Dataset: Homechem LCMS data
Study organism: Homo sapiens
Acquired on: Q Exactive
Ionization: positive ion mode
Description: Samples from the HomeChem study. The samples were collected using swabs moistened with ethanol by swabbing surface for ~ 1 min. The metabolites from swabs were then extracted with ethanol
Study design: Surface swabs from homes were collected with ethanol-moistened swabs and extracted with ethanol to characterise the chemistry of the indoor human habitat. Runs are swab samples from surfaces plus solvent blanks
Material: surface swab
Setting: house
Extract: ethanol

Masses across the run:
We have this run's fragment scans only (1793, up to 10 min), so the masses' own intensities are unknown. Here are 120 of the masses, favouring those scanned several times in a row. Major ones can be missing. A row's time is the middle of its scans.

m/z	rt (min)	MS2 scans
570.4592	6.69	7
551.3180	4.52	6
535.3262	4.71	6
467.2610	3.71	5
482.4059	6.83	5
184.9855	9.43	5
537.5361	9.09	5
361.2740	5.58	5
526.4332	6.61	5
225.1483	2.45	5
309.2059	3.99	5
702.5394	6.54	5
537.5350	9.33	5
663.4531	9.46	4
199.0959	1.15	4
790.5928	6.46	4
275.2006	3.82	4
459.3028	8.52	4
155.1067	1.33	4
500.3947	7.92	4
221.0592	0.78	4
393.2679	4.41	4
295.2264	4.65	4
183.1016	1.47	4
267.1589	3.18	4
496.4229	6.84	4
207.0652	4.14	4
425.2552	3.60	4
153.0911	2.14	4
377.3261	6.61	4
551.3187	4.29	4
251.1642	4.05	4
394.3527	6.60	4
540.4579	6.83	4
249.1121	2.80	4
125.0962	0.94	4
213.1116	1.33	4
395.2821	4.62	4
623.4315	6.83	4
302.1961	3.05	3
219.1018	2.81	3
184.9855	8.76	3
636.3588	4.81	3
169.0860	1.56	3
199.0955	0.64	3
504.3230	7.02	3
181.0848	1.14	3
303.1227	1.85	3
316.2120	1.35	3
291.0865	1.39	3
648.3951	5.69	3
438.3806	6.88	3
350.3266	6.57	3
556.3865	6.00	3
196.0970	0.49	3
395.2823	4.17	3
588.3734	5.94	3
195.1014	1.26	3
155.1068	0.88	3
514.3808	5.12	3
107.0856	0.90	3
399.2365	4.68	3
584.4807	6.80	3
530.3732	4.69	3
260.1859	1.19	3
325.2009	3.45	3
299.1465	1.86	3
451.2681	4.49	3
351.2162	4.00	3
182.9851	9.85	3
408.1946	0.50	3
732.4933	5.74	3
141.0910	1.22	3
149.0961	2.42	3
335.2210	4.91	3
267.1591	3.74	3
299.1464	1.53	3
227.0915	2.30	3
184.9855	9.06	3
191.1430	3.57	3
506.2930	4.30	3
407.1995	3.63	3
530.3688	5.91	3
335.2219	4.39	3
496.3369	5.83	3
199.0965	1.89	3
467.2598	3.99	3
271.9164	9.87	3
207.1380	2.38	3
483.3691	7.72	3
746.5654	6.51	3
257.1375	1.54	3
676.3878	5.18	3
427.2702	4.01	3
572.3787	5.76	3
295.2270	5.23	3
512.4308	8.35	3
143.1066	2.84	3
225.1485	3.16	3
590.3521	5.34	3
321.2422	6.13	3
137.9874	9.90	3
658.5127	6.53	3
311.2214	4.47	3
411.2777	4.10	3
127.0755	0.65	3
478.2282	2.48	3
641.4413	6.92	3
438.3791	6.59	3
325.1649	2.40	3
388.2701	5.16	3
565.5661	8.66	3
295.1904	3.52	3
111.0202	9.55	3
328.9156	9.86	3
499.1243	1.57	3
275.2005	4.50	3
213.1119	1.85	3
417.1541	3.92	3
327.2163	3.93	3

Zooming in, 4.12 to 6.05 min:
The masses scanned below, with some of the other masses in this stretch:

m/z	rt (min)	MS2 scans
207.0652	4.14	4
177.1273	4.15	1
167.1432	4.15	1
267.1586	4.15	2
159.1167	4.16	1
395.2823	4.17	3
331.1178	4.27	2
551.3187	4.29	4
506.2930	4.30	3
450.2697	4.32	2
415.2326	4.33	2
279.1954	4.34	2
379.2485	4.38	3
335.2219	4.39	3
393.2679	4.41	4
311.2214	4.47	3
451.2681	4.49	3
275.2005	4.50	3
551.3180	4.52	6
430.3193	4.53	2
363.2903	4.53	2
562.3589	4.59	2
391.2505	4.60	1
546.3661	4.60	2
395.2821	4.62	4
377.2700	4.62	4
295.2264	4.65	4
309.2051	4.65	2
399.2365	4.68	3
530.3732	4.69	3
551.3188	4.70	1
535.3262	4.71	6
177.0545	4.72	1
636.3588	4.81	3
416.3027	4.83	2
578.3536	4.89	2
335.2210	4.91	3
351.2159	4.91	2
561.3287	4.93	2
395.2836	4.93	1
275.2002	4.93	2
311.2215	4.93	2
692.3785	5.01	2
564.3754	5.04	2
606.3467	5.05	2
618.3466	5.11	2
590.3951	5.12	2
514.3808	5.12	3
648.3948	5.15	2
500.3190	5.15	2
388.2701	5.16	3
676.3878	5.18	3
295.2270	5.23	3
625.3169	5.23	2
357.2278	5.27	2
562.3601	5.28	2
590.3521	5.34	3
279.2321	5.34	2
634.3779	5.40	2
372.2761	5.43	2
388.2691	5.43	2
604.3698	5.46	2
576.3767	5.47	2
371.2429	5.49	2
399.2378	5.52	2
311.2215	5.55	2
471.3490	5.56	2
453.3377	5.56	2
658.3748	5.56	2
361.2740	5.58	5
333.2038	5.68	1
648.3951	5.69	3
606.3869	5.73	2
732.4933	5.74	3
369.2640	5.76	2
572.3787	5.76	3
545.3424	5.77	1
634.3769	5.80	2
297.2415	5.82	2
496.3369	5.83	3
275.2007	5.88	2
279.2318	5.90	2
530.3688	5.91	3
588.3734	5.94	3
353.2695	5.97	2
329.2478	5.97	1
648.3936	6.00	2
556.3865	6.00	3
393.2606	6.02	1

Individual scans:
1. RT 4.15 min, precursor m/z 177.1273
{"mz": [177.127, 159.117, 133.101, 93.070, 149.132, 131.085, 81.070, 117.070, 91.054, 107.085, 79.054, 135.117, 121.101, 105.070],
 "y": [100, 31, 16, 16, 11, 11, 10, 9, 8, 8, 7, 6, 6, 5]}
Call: Composition C12H17O+; not identified further.
Fragment ions:
177.127: C12H17O+ (precursor)
159.117: C12H15+
149.132: C11H17+
135.117: C10H15+
131.085: C10H11+
117.070: C9H9+
107.085: C8H11+
105.070: C8H9+
93.070: C7H9+
91.054: C7H7+
81.070: C6H9+
79.054: C6H7+

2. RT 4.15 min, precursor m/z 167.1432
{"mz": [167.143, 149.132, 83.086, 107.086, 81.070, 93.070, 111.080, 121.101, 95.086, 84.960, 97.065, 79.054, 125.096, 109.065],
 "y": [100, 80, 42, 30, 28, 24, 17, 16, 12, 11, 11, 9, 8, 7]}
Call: Composition C11H19O+; not identified further.
Fragment ions:
167.143: C11H19O+ (precursor)
149.132: C11H17+
111.080: C7H11O+
109.065: C7H9O+
107.086: C8H11+
97.065: C6H9O+
95.086: C7H11+
93.070: C7H9+
83.086: C6H11+
81.070: C6H9+
79.054: C6H7+

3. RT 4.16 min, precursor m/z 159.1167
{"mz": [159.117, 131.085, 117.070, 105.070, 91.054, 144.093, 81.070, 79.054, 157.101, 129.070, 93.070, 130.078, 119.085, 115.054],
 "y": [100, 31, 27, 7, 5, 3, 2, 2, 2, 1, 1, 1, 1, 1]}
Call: Composition C12H15+; not identified further.
Fragment ions:
159.117: C12H15+ (precursor)
131.085: C10H11+
129.070: C10H9+
117.070: C9H9+
105.070: C8H9+
91.054: C7H7+
81.070: C6H9+
79.054: C6H7+

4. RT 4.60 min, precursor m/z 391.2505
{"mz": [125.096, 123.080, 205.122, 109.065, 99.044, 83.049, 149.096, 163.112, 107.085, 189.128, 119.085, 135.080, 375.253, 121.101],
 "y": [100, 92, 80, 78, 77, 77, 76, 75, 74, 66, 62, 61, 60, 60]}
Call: Composition C23H35O5+; not identified further.
Fragment ions:
205.122: C13H17O2+
189.128: C13H17O+
163.112: C11H15O+
149.096: C10H13O+
119.085: C9H11+
109.065: C7H9O+
107.085: C8H11+
99.044: C5H7O2+
83.049: C5H7O+

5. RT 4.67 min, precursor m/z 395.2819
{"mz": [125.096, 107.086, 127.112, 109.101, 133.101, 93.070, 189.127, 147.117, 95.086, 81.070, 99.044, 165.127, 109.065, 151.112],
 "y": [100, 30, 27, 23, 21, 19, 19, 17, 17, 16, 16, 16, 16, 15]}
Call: By mass alone: 165.127 C11H17O+, 151.112 C10H15O+, 147.117 C11H15+, 127.112 C8H15O+, 109.101 C8H13+, 109.065 C7H9O+, 107.086 C8H11+, 99.044 C5H7O2+, 95.086 C7H11+, 93.070 C7H9+, 81.070 C6H9+. Tentative formulas, best first: C20H43O5S+ 0.12; C22H40N2O2P+ 0.10.

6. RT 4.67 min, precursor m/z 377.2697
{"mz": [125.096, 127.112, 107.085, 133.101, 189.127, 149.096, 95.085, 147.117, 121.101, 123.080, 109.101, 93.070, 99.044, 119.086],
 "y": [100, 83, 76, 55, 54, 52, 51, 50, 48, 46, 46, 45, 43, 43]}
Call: Ion formula probably C23H37O4+. This scan alone may not settle the call.
Fragment ions:
189.127: C13H17O+
149.096: C10H13O+
147.117: C11H15+
127.112: C8H15O+
119.086: C9H11+
109.101: C8H13+
107.085: C8H11+
99.044: C5H7O2+
95.085: C7H11+
93.070: C7H9+

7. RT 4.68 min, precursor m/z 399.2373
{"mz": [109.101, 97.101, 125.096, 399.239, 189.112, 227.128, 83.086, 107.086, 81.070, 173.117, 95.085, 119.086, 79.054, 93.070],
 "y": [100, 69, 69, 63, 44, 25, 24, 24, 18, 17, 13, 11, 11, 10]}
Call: C21H35O7+; most likely C21H34O7 as [M+H]+. No structure assigned.
Fragment ions:
399.239: C21H35O7+ (precursor)
227.128: C12H19O4+
189.112: C9H17O4+
173.117: C9H17O3+
119.086: C9H11+
109.101: C8H13+
107.086: C8H11+
97.101: C7H13+
95.085: C7H11+
93.070: C7H9+
83.086: C6H11+
81.070: C6H9+
79.054: C6H7+

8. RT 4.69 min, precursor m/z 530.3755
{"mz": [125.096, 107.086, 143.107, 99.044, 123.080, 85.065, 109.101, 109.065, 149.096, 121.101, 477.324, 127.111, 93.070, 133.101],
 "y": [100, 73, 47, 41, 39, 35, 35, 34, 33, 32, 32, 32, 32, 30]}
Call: Tentative formulas, best first: C32H53NO3P+ 0.65. Top candidate: [M+H]+ of C32H52NO3P. Under C32H53NO3P+: fragment formulas: 109.101 C8H13+, 107.086 C8H11+, 93.070 C7H9+.

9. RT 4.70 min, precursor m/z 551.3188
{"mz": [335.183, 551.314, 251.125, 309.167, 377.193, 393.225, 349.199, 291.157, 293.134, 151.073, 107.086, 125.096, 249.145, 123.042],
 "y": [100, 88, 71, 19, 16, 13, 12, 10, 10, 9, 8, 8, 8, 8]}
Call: By mass alone: 107.086 C8H11+. Tentative formulas, best first: C28H48NaO9+ 0.20.

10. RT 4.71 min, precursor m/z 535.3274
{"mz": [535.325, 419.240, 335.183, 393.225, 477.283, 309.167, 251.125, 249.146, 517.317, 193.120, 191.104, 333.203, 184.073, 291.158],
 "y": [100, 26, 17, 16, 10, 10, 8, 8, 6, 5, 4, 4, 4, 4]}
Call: Ion formula probably C30H47O8+. This scan alone may not settle the call.

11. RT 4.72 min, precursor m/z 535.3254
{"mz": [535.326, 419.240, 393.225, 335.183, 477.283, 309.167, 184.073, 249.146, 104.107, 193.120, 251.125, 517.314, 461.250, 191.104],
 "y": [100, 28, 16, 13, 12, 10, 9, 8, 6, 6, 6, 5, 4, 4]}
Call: Losses from the precursor: H2O to 517.314. By mass alone: 104.107 C5H14NO+. Often a marker: 104.107 (choline); isomers are possible.

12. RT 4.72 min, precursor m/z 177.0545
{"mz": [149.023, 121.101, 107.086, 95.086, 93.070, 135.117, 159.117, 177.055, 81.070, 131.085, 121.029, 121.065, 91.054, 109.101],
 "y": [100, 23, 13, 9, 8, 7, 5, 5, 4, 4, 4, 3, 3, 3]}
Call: Composition C10H9O3+; not identified further.
Structure candidates for C10H10O4 [M+H-H2O]+, most likely first:
Monoethyl phthalate, CCOC(=O)c1ccccc1C(=O)O: 0.19
none of these: 0.81
Fragment ions:
177.055: C10H9O3+ (precursor)
149.023: C8H5O3+
93.070: C7H9+

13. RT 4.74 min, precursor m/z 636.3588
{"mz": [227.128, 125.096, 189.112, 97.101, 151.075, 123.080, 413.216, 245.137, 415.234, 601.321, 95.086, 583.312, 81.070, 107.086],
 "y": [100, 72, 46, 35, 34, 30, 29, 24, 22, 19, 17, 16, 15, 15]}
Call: Ion formula probably C30H54NO13+.
Fragment ions:
601.321: C30H49O12+
583.312: C30H47O11+
415.234: C21H35O8+
413.216: C21H33O8+
245.137: C12H21O5+
227.128: C12H19O4+
189.112: C9H17O4+
151.075: C9H11O2+
107.086: C8H11+
97.101: C7H13+
95.086: C7H11+
81.070: C6H9+

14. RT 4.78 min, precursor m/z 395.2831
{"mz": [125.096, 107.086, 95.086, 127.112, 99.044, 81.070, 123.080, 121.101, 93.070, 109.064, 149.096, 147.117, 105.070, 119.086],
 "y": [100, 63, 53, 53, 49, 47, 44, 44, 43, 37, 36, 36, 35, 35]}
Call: By mass alone: 149.096 C10H13O+, 147.117 C11H15+, 127.112 C8H15O+, 119.086 C9H11+, 107.086 C8H11+, 105.070 C8H9+, 99.044 C5H7O2+, 95.086 C7H11+, 93.070 C7H9+, 81.070 C6H9+. Tentative formulas, best first: C20H43O5S+ 0.44.

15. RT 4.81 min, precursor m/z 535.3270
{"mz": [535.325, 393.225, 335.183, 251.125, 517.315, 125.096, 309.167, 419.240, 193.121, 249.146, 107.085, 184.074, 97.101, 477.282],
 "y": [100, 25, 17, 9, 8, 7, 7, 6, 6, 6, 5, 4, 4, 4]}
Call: Ion formula probably C30H47O8+. This scan alone may not settle the call.

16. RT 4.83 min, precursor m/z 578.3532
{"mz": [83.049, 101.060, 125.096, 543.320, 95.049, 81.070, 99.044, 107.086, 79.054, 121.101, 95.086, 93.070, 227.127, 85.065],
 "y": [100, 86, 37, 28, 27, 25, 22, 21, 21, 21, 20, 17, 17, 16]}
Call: Ion formula probably C28H52NO11+.
Fragment ions:
227.127: C12H19O4+
107.086: C8H11+
101.060: C5H9O2+
99.044: C5H7O2+
95.086: C7H11+
95.049: C6H7O+
93.070: C7H9+
85.065: C5H9O+
83.049: C5H7O+
81.070: C6H9+
79.054: C6H7+

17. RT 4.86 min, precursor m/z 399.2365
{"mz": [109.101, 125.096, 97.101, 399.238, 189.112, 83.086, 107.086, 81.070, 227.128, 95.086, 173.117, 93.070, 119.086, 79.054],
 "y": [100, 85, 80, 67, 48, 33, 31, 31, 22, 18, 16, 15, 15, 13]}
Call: C21H35O7+; most likely C21H34O7 as [M+H]+. No structure assigned.
Fragment ions:
399.238: C21H35O7+ (precursor)
227.128: C12H19O4+
189.112: C9H17O4+
173.117: C9H17O3+
119.086: C9H11+
109.101: C8H13+
107.086: C8H11+
97.101: C7H13+
95.086: C7H11+
93.070: C7H9+
83.086: C6H11+
81.070: C6H9+
79.054: C6H7+

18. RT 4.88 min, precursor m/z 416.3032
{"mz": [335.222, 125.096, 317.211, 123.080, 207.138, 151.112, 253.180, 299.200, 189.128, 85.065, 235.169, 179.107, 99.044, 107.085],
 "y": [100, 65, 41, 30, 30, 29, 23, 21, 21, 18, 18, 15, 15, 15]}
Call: By mass alone: 151.112 C10H15O+, 107.085 C8H11+, 99.044 C5H7O2+, 85.065 C5H9O+.

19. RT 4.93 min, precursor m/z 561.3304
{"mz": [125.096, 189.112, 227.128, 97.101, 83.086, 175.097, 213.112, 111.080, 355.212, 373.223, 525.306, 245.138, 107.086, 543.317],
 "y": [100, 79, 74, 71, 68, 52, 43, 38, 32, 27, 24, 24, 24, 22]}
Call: Ion formula probably C28H49O11+.
Fragment ions:
543.317: C28H47O10+
525.306: C28H45O9+
373.223: C19H33O7+
355.212: C19H31O6+
245.138: C12H21O5+
227.128: C12H19O4+
213.112: C11H17O4+
189.112: C9H17O4+
175.097: C8H15O4+
111.080: C7H11O+
107.086: C8H11+
97.101: C7H13+
83.086: C6H11+

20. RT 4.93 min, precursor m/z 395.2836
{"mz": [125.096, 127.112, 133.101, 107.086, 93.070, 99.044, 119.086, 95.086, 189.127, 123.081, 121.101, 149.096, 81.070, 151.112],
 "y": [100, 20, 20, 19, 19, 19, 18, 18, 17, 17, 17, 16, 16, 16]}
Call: By mass alone: 151.112 C10H15O+, 149.096 C10H13O+, 127.112 C8H15O+, 119.086 C9H11+, 107.086 C8H11+, 99.044 C5H7O2+, 95.086 C7H11+, 93.070 C7H9+, 81.070 C6H9+.

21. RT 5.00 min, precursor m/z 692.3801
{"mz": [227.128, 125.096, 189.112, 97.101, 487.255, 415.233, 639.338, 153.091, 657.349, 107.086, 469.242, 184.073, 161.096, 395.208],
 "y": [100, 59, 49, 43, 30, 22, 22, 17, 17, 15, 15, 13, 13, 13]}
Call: By mass alone: 107.086 C8H11+, 97.101 C7H13+. Tentative formulas, best first: C40H54NO9+ 0.38.

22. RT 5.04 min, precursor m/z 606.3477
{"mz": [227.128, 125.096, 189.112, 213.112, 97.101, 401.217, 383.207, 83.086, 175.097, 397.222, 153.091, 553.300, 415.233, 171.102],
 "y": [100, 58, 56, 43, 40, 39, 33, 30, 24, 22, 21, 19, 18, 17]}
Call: Ion formula probably C29H52NO12+.
Fragment ions:
553.300: C29H45O10+
415.233: C21H35O8+
401.217: C20H33O8+
397.222: C21H33O7+
383.207: C20H31O7+
227.128: C12H19O4+
213.112: C11H17O4+
189.112: C9H17O4+
175.097: C8H15O4+
171.102: C9H15O3+
153.091: C9H13O2+
97.101: C7H13+
83.086: C6H11+

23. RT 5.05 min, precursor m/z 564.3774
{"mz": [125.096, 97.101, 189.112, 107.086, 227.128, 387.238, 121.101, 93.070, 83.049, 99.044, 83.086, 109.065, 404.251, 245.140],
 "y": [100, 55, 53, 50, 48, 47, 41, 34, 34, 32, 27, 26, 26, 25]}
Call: Composition C28H54NO10+; not identified further. This scan alone may not settle the call.
Fragment ions:
387.238: C20H35O7+
245.140: C15H19NO2+•
227.128: C12H19O4+
189.112: C9H17O4+
109.065: C7H9O+
107.086: C8H11+
99.044: C5H7O2+
97.101: C7H13+
93.070: C7H9+
83.086: C6H11+
83.049: C5H7O+

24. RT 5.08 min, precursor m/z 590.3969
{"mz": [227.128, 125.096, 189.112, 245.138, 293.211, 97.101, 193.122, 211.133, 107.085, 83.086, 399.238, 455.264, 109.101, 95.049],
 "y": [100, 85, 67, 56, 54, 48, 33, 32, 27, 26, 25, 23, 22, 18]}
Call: By mass alone: 109.101 C8H13+, 107.085 C8H11+, 97.101 C7H13+, 95.049 C6H7O+, 83.086 C6H11+.

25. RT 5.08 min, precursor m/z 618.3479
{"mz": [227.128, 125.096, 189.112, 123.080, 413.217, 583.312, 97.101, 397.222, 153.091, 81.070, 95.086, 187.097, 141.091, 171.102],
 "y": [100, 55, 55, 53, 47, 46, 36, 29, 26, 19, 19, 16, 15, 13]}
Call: Ion formula probably C30H52NO12+. This ion alone may not settle the call.
Fragment ions:
583.312: C30H47O11+
413.217: C21H33O8+
397.222: C21H33O7+
227.128: C12H19O4+
189.112: C9H17O4+
187.097: C9H15O4+
171.102: C9H15O3+
153.091: C9H13O2+
141.091: C8H13O2+
97.101: C7H13+
95.086: C7H11+
81.070: C6H9+

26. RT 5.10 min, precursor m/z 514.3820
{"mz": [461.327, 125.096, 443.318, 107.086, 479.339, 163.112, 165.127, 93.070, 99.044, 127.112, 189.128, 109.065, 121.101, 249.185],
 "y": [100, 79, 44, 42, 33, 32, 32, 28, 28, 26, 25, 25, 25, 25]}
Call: By mass alone: 165.127 C11H17O+, 163.112 C11H15O+, 127.112 C8H15O+, 109.065 C7H9O+, 107.086 C8H11+, 99.044 C5H7O2+, 93.070 C7H9+.

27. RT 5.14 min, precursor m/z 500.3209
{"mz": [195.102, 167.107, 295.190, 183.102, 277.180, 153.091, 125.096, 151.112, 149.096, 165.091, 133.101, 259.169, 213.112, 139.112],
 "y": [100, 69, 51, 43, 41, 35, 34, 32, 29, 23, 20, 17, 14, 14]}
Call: C26H46NO8+; most likely C26H42O8 as [M+NH4]+. No structure assigned. This scan alone may not settle the call.
Fragment ions:
295.190: C17H27O4+
277.180: C17H25O3+
259.169: C17H23O2+
213.112: C11H17O4+
195.102: C11H15O3+
183.102: C10H15O3+
167.107: C10H15O2+
165.091: C10H13O2+
153.091: C9H13O2+
151.112: C10H15O+
149.096: C10H13O+
139.112: C9H15O+

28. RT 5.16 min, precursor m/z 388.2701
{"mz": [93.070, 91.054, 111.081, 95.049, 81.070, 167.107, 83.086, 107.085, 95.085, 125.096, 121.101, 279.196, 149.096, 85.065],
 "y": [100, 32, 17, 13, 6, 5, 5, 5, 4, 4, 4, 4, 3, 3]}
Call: Ion formula probably C20H38NO6+. This scan alone may not settle the call.
Fragment ions:
167.107: C10H15O2+
111.081: C7H11O+
107.085: C8H11+
95.085: C7H11+
95.049: C6H7O+
93.070: C7H9+
91.054: C7H7+
83.086: C6H11+
81.070: C6H9+

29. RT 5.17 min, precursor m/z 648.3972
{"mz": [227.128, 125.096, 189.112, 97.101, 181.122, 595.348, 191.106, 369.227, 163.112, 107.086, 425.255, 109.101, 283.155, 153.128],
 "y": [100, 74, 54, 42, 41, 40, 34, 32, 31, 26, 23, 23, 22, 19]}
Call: C32H58NO12+; most likely C32H54O12 as [M+NH4]+. No structure assigned.
Fragment ions:
595.348: C32H51O10+
425.255: C23H37O7+
369.227: C20H33O6+
283.155: C15H23O5+
227.128: C12H19O4+
191.106: C12H15O2+
189.112: C9H17O4+
181.122: C11H17O2+
163.112: C11H15O+
153.128: C10H17O+
109.101: C8H13+
107.086: C8H11+
97.101: C7H13+

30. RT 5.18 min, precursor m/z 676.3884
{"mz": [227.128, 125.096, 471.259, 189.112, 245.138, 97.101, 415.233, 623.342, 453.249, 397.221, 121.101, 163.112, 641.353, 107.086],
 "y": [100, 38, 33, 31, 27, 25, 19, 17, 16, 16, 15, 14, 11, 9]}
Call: Losses from the precursor: H2O + NH3 to 641.353. By mass alone: 163.112 C11H15O+, 107.086 C8H11+, 97.101 C7H13+. Tentative formulas, best first: C33H58NO13+ 0.16.

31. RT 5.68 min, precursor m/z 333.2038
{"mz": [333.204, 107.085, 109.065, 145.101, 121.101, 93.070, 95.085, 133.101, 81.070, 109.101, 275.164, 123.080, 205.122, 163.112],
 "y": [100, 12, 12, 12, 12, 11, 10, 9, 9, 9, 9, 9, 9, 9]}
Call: Composition C18H30NaO4+; not identified further. This ion alone may not settle the call.
Fragment ions:
333.204: C18H30NaO4+ (precursor)
205.122: C13H17O2+
163.112: C11H15O+
145.101: C11H13+
109.101: C8H13+
109.065: C7H9O+
107.085: C8H11+
95.085: C7H11+
93.070: C7H9+
81.070: C6H9+

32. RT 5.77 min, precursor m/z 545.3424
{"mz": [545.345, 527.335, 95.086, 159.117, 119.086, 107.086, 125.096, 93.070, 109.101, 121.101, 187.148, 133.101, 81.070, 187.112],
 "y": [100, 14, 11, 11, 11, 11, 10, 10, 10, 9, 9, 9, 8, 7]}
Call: C30H50NaO7+; most likely C30H50O7 as [M+Na]+. No structure assigned.
Fragment ions:
545.345: C30H50NaO7+ (precursor)
527.335: C30H48NaO6+
187.148: C14H19+
187.112: C13H15O+
159.117: C12H15+
119.086: C9H11+
109.101: C8H13+
107.086: C8H11+
95.086: C7H11+
93.070: C7H9+
81.070: C6H9+

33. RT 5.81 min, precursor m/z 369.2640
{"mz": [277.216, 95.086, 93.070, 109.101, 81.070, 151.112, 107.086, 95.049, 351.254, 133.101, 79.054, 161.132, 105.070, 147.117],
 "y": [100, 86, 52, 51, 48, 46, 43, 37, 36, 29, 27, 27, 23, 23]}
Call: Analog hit: MG 18:3 | [M+H]+ | delta +15.9949 | +O. That gives C21H36O5 ([M+H]+). Reads as an extra oxygen (hydroxylated or oxidized form). Treat the relationship as a lead only.
Fragment ions:
277.216: C18H29O2+
161.132: C12H17+
151.112: C10H15O+
147.117: C11H15+
109.101: C8H13+
107.086: C8H11+
105.070: C8H9+
95.086: C7H11+
95.049: C6H7O+
93.070: C7H9+
81.070: C6H9+
79.054: C6H7+

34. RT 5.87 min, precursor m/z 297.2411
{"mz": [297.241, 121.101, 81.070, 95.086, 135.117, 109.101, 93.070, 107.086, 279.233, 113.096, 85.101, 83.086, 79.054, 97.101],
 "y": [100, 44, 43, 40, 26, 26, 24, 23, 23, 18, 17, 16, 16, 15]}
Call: Tentative: FA 18:2;O (C18H32O3, [M+H]+). Class: fatty acid.
Fragment ions:
297.241: C18H33O3+ (precursor)
279.233: C18H31O2+
135.117: C10H15+
109.101: C8H13+
107.086: C8H11+
97.101: C7H13+
95.086: C7H11+
93.070: C7H9+
85.101: C6H13+
83.086: C6H11+
81.070: C6H9+
79.054: C6H7+

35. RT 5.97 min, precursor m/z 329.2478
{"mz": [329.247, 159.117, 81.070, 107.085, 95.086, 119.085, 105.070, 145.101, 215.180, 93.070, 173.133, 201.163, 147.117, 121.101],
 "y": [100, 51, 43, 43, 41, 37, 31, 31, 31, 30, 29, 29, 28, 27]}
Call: Composition C22H33O2+; not identified further.
Fragment ions:
329.247: C22H33O2+ (precursor)
215.180: C16H23+
201.163: C15H21+
173.133: C13H17+
159.117: C12H15+
147.117: C11H15+
145.101: C11H13+
119.085: C9H11+
107.085: C8H11+
105.070: C8H9+
95.086: C7H11+
93.070: C7H9+
81.070: C6H9+

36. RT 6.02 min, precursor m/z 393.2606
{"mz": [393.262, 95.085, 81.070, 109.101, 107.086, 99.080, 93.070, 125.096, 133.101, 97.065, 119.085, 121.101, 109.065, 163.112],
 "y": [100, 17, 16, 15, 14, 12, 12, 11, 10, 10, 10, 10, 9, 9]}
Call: By mass alone: 163.112 C11H15O+, 119.085 C9H11+, 109.101 C8H13+, 109.065 C7H9O+, 107.086 C8H11+, 99.080 C6H11O+, 97.065 C6H9O+, 95.085 C7H11+, 93.070 C7H9+, 81.070 C6H9+. Tentative formulas, best first: C18H37N2O7+ 0.15. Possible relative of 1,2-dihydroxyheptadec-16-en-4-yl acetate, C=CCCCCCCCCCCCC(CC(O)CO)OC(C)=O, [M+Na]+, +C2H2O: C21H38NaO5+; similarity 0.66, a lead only.

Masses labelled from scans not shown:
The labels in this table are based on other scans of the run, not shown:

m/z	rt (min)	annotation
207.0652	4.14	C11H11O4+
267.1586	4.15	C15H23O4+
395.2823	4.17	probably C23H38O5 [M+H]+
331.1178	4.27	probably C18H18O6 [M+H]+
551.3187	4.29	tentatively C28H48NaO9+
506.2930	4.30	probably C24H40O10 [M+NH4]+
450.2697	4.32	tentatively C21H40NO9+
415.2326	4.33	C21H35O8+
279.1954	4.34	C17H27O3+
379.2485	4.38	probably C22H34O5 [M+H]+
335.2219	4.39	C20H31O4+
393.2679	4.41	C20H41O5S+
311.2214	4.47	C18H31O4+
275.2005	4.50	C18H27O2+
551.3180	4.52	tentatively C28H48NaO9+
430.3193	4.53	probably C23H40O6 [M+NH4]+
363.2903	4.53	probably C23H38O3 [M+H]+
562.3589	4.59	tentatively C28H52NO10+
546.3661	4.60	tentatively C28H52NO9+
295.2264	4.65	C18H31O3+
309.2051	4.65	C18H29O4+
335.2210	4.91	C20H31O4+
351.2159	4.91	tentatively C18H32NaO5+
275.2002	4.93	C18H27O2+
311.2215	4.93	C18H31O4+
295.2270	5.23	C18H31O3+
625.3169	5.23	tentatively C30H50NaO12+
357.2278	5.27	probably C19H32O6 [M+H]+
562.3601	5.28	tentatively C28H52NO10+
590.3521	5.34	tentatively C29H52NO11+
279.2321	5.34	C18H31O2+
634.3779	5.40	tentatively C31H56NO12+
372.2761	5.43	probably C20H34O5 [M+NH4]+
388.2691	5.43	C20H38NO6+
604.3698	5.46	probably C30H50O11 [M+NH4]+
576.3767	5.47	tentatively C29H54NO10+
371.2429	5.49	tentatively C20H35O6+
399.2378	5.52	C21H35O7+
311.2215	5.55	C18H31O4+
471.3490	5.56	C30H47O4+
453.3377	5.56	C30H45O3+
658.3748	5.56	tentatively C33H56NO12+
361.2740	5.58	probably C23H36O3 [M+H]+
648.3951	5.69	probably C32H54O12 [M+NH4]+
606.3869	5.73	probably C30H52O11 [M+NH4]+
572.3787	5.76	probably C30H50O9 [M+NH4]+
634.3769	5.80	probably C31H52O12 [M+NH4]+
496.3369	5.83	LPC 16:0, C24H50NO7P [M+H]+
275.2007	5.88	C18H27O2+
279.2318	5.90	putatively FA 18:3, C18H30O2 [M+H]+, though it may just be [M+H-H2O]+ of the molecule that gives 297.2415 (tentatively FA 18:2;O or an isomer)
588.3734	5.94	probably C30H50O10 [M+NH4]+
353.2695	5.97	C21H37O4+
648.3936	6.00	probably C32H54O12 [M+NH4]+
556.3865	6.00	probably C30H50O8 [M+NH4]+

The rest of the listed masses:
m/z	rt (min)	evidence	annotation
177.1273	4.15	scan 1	C12H17O+
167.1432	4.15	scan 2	C11H19O+
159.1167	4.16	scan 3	C12H15+
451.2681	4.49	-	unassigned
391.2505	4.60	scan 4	C23H35O5+
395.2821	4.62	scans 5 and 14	unassigned
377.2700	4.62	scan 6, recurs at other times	tentatively C23H37O4+ (perhaps background, or a peak's tail)
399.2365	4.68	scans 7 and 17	probably C21H34O7 [M+H]+
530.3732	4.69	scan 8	unassigned
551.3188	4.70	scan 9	unassigned
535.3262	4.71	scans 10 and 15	tentatively C30H47O8+
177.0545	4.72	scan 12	C10H9O3+
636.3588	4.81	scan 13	tentatively C30H54NO13+
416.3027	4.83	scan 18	unassigned
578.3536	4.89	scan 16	tentatively C28H52NO11+
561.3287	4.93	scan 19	tentatively C28H49O11+
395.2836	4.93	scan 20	unassigned
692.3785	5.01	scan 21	unassigned
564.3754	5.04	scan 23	probably C28H54NO10+
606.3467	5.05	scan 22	tentatively C29H52NO12+
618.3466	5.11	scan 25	tentatively C30H52NO12+
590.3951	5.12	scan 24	unassigned
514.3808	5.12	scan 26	unassigned
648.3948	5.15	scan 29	probably C32H54O12 [M+NH4]+
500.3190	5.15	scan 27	probably C26H42O8 [M+NH4]+
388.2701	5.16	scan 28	tentatively C20H38NO6+
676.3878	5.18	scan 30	unassigned
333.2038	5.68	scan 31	probably C18H30NaO4+
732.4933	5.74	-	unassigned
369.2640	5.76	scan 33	probably C21H36O5 [M+H]+
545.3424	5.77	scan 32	probably C30H50O7 [M+Na]+
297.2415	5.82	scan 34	tentatively FA 18:2;O or an isomer, C18H32O3 [M+H]+
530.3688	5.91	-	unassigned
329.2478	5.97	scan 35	C22H33O2+
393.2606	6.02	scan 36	unassigned